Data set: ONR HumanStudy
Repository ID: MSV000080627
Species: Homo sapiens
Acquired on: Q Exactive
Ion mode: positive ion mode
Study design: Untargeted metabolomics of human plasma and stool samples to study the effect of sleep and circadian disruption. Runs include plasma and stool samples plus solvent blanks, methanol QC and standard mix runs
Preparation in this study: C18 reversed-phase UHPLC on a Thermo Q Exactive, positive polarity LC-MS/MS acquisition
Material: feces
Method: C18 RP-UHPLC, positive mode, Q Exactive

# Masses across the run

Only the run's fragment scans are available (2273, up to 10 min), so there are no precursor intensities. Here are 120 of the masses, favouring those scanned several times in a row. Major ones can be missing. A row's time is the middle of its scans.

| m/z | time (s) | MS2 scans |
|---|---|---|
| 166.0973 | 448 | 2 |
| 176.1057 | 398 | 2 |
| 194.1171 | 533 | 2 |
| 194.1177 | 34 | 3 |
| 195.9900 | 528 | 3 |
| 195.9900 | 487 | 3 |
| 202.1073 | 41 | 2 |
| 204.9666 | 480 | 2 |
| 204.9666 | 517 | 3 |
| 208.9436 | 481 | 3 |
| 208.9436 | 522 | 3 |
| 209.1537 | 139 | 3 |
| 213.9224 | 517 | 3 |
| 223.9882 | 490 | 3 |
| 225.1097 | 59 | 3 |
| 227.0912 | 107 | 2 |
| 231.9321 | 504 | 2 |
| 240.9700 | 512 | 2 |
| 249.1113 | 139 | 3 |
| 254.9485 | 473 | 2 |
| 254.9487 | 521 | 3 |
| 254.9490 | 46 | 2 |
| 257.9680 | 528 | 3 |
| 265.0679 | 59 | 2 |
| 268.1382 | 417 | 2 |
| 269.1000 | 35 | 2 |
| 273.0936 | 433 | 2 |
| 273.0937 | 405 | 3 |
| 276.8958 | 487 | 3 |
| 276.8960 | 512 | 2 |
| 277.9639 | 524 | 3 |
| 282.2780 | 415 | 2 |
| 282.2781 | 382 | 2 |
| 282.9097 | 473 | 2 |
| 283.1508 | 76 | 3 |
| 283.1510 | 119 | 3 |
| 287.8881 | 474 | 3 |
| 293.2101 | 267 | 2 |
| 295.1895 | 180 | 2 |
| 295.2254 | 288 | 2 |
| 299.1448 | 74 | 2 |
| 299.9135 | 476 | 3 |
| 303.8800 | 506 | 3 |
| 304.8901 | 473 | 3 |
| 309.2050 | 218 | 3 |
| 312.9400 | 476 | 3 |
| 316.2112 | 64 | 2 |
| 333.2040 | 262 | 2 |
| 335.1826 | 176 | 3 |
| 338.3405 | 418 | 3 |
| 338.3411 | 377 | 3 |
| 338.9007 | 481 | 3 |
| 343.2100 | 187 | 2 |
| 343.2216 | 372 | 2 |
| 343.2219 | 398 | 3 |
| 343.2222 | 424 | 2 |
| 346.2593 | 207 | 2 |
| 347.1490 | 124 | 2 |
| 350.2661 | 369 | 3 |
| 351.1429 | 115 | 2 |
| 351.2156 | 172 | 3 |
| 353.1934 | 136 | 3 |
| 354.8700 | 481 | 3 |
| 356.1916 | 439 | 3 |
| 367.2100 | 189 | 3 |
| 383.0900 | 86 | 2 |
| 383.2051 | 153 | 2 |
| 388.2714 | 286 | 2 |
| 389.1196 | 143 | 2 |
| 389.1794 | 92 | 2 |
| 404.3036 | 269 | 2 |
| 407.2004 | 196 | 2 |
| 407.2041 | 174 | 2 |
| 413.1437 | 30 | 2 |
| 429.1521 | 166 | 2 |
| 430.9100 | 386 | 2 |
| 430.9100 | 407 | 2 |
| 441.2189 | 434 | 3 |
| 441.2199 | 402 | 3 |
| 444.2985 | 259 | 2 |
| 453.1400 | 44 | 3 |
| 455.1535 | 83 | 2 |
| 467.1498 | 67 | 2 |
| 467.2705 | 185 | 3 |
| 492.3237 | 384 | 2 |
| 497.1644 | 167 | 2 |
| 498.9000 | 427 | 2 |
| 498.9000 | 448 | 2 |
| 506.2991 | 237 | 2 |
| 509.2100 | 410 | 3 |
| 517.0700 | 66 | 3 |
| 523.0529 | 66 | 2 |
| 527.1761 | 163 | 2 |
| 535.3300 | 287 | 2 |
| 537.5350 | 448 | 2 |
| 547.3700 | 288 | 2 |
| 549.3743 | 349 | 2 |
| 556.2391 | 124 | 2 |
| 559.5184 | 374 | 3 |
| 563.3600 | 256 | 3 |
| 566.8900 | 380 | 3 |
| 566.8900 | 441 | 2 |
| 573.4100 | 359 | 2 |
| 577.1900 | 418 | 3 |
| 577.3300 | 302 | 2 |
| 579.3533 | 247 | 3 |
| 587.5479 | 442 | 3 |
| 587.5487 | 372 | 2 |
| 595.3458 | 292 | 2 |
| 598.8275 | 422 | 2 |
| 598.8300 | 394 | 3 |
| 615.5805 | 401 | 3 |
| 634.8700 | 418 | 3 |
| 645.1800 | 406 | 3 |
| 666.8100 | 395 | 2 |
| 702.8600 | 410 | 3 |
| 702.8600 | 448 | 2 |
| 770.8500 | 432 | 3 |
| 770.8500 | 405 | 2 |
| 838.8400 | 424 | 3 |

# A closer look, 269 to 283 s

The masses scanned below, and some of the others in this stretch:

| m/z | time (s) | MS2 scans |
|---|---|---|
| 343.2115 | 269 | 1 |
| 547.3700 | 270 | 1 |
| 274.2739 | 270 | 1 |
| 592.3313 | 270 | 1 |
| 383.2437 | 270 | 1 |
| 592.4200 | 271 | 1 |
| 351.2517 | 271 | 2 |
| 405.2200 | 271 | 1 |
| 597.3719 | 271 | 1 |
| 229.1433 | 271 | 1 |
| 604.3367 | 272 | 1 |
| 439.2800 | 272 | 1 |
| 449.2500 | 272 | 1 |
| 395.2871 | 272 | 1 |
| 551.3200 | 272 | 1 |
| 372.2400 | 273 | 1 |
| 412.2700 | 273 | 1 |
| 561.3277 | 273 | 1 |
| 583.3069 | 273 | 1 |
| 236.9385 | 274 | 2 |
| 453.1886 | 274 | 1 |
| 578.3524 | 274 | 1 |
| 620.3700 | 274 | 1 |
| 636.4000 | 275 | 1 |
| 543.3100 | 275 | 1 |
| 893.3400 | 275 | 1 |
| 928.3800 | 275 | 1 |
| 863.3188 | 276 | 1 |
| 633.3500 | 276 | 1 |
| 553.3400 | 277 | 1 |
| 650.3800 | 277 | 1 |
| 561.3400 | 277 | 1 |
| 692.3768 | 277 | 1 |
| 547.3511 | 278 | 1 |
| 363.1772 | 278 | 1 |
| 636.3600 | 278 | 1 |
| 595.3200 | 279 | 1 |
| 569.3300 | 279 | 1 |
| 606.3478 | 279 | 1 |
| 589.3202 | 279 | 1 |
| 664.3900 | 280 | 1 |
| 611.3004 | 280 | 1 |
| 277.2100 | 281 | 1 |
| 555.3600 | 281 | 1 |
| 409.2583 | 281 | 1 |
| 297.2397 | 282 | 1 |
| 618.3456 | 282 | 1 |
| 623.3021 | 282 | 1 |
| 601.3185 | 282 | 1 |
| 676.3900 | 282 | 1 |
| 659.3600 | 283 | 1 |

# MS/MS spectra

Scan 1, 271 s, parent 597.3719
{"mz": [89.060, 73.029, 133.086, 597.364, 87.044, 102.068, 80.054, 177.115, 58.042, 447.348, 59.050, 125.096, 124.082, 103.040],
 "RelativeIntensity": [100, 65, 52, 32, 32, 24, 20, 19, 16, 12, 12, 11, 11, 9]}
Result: Small ions: 89.060 C4H9O2+, 87.044 C4H7O2+, 73.029 C3H5O2+, 59.050 C3H7O+.

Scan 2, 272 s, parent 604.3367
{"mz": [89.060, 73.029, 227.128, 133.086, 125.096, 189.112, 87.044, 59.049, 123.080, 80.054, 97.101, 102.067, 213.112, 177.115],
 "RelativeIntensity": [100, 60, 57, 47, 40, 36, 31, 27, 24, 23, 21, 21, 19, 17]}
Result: Small ions: 97.101 C7H13+, 89.060 C4H9O2+, 87.044 C4H7O2+, 73.029 C3H5O2+, 59.049 C3H7O+.

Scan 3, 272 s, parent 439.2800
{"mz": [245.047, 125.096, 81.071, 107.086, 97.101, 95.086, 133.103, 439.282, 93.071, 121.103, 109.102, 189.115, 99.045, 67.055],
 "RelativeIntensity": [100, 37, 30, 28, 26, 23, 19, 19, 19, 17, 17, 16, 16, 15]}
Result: Small ions: 107.086 C8H11+, 97.101 C7H13+, 95.086 C7H11+, 93.071 C7H9+, 81.071 C6H9+.

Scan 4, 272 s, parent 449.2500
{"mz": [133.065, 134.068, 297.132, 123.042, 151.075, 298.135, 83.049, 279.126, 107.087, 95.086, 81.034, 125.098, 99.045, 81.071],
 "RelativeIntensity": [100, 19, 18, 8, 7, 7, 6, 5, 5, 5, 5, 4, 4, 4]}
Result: Best ion formula, uncertain: C23H38NaO7+. A better scan would help confirm this. Confidence 0.70.

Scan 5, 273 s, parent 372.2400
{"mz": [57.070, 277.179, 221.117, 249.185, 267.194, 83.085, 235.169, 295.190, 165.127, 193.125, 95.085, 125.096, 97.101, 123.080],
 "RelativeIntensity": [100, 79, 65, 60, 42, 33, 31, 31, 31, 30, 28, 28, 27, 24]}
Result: Small ions: 97.101 C7H13+, 83.085 C6H11+, 57.070 C4H9+.

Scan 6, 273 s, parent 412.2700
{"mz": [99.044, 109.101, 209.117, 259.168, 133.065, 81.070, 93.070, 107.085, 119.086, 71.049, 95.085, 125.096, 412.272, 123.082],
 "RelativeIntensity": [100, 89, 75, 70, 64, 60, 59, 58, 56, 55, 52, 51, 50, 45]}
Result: Best ion formula, uncertain: C22H38NO6+. This ion alone may not settle the call. Confidence 0.69.

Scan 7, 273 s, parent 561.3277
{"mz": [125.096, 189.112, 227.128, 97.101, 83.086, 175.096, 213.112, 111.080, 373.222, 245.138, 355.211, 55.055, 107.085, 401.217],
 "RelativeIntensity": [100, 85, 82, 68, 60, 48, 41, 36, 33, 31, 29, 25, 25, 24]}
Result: Fragments: 227.128 C12H19O4+, 213.112 C11H17O4+, 189.112 C9H17O4+, 175.096 C8H15O4+, 97.101 C7H13+, 83.086 C6H11+. Best ion formula, uncertain: C28H49O11+.

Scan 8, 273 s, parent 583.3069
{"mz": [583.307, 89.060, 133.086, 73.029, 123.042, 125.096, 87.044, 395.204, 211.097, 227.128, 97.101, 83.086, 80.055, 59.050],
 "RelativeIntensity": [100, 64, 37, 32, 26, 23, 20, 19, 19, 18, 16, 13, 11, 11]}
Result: Small ions: 97.101 C7H13+, 89.060 C4H9O2+, 87.044 C4H7O2+, 83.086 C6H11+, 73.029 C3H5O2+.

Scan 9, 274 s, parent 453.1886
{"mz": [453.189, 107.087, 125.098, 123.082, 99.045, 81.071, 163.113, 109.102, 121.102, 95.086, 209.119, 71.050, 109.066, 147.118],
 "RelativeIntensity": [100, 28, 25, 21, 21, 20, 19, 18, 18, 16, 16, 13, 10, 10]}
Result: Composition C24H30NaO7+; not identified further. This ion alone may not settle the call. Confidence 0.92.

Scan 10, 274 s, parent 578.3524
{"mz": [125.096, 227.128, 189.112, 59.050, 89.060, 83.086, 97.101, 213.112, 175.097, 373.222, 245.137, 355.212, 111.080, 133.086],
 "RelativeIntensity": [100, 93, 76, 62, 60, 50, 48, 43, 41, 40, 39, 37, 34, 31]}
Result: Peaks explained: 227.128 C12H19O4+, 189.112 C9H17O4+, 59.050 C3H7O+. Best ion formula, uncertain: C28H52NO11+. Confidence 0.59.

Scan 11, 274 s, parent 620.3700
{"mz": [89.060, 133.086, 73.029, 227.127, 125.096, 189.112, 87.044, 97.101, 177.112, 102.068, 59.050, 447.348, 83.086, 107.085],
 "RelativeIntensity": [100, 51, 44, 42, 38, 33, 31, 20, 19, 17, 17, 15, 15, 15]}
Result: Small ions: 97.101 C7H13+, 89.060 C4H9O2+, 87.044 C4H7O2+, 73.029 C3H5O2+, 59.050 C3H7O+.

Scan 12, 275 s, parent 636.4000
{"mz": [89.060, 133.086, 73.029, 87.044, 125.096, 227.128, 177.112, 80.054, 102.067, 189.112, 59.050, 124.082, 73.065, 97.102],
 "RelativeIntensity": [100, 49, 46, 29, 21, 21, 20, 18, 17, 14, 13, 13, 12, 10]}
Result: Likely formula C31H54O12 ([M+NH4]+, ion C31H58NO12+). A better scan would help confirm this. Confidence 0.77.

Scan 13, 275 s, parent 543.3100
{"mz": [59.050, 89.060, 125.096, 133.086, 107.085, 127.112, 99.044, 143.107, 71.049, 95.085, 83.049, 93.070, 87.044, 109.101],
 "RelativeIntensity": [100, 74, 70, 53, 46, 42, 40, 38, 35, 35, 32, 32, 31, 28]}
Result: Best ion formula, uncertain: C28H47O10+. A better scan would help confirm this. Confidence 0.73.

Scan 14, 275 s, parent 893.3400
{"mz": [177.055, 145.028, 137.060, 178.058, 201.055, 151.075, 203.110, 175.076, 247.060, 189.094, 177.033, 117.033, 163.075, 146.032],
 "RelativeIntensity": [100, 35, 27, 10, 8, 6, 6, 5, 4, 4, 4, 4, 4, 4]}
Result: Composition C50H53O15+; not identified further. Confidence 0.94.

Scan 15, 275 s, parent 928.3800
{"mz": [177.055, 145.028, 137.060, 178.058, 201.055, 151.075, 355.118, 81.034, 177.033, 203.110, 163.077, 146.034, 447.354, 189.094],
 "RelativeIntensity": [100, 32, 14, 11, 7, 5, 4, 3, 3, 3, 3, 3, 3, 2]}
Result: Likely formula C50H54O16 ([M+NH4]+, ion C50H58NO16+). Confidence 0.97.

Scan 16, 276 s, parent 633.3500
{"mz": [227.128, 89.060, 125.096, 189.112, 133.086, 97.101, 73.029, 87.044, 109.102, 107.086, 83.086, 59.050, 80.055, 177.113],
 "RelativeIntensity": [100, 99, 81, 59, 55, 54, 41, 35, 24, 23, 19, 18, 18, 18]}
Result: Best ion formula, uncertain: C31H53O13+. This ion alone may not settle the call. Confidence 0.69.

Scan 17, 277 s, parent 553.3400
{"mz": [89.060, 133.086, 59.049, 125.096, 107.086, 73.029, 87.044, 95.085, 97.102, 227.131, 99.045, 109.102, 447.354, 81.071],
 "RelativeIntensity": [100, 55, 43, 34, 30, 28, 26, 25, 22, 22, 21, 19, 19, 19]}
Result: Small ions: 107.086 C8H11+, 89.060 C4H9O2+, 87.044 C4H7O2+, 73.029 C3H5O2+, 59.049 C3H7O+.

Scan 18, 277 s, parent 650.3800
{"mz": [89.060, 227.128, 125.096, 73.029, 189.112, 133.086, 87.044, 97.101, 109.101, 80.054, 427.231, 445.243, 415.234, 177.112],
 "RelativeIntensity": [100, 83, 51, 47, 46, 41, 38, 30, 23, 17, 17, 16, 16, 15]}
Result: Small ions: 97.101 C7H13+, 89.060 C4H9O2+, 87.044 C4H7O2+, 73.029 C3H5O2+.

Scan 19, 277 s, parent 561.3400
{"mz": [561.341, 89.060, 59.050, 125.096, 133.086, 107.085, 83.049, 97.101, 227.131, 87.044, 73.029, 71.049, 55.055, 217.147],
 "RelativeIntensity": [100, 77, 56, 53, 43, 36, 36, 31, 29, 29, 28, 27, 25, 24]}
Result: Small ions: 97.101 C7H13+, 89.060 C4H9O2+, 87.044 C4H7O2+, 73.029 C3H5O2+, 59.050 C3H7O+.

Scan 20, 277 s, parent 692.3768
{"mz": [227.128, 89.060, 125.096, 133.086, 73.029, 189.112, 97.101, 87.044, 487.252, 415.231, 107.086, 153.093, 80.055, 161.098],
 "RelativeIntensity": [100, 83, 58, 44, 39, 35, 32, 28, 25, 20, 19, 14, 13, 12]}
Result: Small ions: 107.086 C8H11+, 97.101 C7H13+, 89.060 C4H9O2+, 87.044 C4H7O2+, 73.029 C3H5O2+.

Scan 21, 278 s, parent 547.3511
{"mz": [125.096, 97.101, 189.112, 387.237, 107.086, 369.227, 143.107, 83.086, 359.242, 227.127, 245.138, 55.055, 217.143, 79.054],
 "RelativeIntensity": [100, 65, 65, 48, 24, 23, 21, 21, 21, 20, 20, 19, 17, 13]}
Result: Fragments: 387.237 C20H35O7+, 189.112 C9H17O4+, 107.086 C8H11+, 97.101 C7H13+. Likely formula C28H50O10 ([M+H]+, ion C28H51O10+). Confidence 0.84.

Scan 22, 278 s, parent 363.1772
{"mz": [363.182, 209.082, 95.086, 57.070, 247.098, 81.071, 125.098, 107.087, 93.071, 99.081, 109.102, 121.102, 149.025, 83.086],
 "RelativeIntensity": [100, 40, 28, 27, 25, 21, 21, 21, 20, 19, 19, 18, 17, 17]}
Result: Small ions: 107.087 C8H11+, 95.086 C7H11+, 93.071 C7H9+, 81.071 C6H9+, 57.070 C4H9+. Ranked ion formulas (unconfirmed): C20H27O6+ 0.15. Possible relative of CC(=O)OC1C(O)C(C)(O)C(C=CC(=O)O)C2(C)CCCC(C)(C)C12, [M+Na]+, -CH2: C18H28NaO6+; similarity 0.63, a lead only.

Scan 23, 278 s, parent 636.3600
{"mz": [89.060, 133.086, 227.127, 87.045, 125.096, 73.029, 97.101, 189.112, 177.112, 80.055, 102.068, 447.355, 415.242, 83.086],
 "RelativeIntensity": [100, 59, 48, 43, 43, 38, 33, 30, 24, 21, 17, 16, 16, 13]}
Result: Likely formula C30H50O13 ([M+NH4]+, ion C30H54NO13+). A better scan would help confirm this. Confidence 0.77.

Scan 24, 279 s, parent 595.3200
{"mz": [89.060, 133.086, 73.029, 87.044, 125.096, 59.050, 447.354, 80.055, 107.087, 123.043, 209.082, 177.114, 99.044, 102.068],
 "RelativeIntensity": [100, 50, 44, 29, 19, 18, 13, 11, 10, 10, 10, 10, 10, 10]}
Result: Small ions: 107.087 C8H11+, 89.060 C4H9O2+, 87.044 C4H7O2+, 73.029 C3H5O2+, 59.050 C3H7O+.

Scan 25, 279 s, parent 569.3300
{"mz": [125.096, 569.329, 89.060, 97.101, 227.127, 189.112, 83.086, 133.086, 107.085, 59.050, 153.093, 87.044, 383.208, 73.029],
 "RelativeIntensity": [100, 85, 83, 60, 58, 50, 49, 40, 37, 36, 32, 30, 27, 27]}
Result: Appears at about the same time as scan 21, and together they fit one molecule, C28H50O10, as [M+H]+ there and [M+Na]+ here. That would make the ion C28H50NaO10+.

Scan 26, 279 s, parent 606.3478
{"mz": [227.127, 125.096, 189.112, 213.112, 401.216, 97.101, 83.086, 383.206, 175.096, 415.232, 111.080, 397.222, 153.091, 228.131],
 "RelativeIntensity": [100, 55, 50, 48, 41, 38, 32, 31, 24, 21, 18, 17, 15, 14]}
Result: Best ion formula, uncertain: C29H52NO12+.

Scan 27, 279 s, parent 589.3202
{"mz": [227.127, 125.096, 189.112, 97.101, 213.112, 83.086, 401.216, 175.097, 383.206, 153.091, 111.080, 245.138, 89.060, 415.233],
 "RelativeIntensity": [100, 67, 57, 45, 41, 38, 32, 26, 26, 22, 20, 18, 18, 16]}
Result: Best ion formula, uncertain: C29H49O12+.

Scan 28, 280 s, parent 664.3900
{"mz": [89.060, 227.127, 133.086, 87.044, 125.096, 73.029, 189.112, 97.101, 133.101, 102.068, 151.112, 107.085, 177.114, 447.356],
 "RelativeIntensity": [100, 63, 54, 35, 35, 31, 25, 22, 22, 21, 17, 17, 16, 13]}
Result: Likely formula C32H54O13 ([M+NH4]+, ion C32H58NO13+). A better scan would help confirm this. Confidence 0.91.

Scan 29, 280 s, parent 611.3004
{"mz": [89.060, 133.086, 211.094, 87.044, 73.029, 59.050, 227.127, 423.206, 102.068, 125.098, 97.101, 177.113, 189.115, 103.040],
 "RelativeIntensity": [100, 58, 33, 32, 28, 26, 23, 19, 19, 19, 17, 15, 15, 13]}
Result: Best ion formula, uncertain: C29H48NaO12+.

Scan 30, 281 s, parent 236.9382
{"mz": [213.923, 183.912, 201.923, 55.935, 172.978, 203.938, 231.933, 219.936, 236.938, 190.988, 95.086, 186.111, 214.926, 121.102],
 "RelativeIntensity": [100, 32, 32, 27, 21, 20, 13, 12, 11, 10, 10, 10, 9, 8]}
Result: Reads as inorganic or metal-containing ion. Confidence 0.80.

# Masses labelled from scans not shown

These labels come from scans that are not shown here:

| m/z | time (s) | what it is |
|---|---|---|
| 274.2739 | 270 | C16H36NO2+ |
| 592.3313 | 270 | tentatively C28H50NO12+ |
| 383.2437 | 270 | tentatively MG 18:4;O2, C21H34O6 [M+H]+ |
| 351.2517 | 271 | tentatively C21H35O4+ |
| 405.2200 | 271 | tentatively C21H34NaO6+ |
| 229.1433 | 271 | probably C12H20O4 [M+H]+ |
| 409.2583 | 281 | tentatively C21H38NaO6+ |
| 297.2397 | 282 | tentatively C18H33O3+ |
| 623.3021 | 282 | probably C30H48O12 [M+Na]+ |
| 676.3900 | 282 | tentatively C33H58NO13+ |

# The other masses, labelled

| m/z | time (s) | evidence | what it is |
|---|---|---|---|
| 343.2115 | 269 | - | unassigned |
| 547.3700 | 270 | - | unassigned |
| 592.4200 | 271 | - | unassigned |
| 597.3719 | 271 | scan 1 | unassigned |
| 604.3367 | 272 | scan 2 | unassigned |
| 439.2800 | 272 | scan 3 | unassigned |
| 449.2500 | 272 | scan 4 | tentatively C23H38NaO7+ |
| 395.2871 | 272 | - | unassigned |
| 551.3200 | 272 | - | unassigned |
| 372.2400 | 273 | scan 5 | unassigned |
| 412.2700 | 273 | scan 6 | tentatively C22H38NO6+ |
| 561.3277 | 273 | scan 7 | tentatively C28H49O11+ |
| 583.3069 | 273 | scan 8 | unassigned |
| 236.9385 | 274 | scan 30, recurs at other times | probably an inorganic or metal-containing ion (perhaps background, or a peak's tail) |
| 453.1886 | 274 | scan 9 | probably C24H30NaO7+ |
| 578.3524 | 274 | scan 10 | tentatively C28H52NO11+ |
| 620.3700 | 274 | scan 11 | unassigned |
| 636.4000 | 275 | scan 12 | probably C31H54O12 [M+NH4]+ |
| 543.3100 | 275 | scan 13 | tentatively C28H47O10+ |
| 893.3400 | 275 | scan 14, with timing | probably [M+H-H2O]+ of the molecule that gives 928.3800 (C50H54O16) |
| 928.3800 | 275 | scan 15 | probably C50H54O16 [M+NH4]+ |
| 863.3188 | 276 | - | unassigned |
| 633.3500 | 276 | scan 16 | tentatively C31H53O13+ |
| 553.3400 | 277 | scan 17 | unassigned |
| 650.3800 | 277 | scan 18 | unassigned |
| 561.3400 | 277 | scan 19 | unassigned |
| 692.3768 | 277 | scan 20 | unassigned |
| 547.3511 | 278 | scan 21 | probably C28H50O10 [M+H]+ |
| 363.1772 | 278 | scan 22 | unassigned |
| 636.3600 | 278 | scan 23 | probably C30H50O13 [M+NH4]+ |
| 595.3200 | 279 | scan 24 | unassigned |
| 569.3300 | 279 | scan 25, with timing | probably [M+Na]+ of the molecule that gives 547.3511 (C28H50O10) |
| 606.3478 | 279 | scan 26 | tentatively C29H52NO12+ |
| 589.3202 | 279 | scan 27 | tentatively C29H49O12+ |
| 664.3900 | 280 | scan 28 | probably C32H54O13 [M+NH4]+ |
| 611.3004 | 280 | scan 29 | tentatively C29H48NaO12+ |
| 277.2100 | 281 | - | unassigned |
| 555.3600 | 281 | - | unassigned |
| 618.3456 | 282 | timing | probably [M+NH4]+ of the molecule that gives 623.3021 (C30H48O12) |
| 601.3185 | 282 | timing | probably [M+H-H2O]+ of the molecule that gives 636.3600 (C30H50O13) |
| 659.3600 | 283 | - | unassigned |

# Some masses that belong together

- At 275 s, 2 masses probably come from one molecule, C50H54O16: 928.3800 [M+NH4]+ and 893.3400 [M+H-H2O]+.
- At 278 s, 2 masses probably come from one molecule, C28H50O10: 547.3511 [M+H]+ and 569.3300 [M+Na]+.
- At 278 s, 2 masses probably come from one molecule, C30H50O13: 636.3600 [M+NH4]+ and 601.3185 [M+H-H2O]+.
- At 282 s, 2 masses probably come from one molecule, C30H48O12: 623.3021 [M+Na]+ and 618.3456 [M+NH4]+.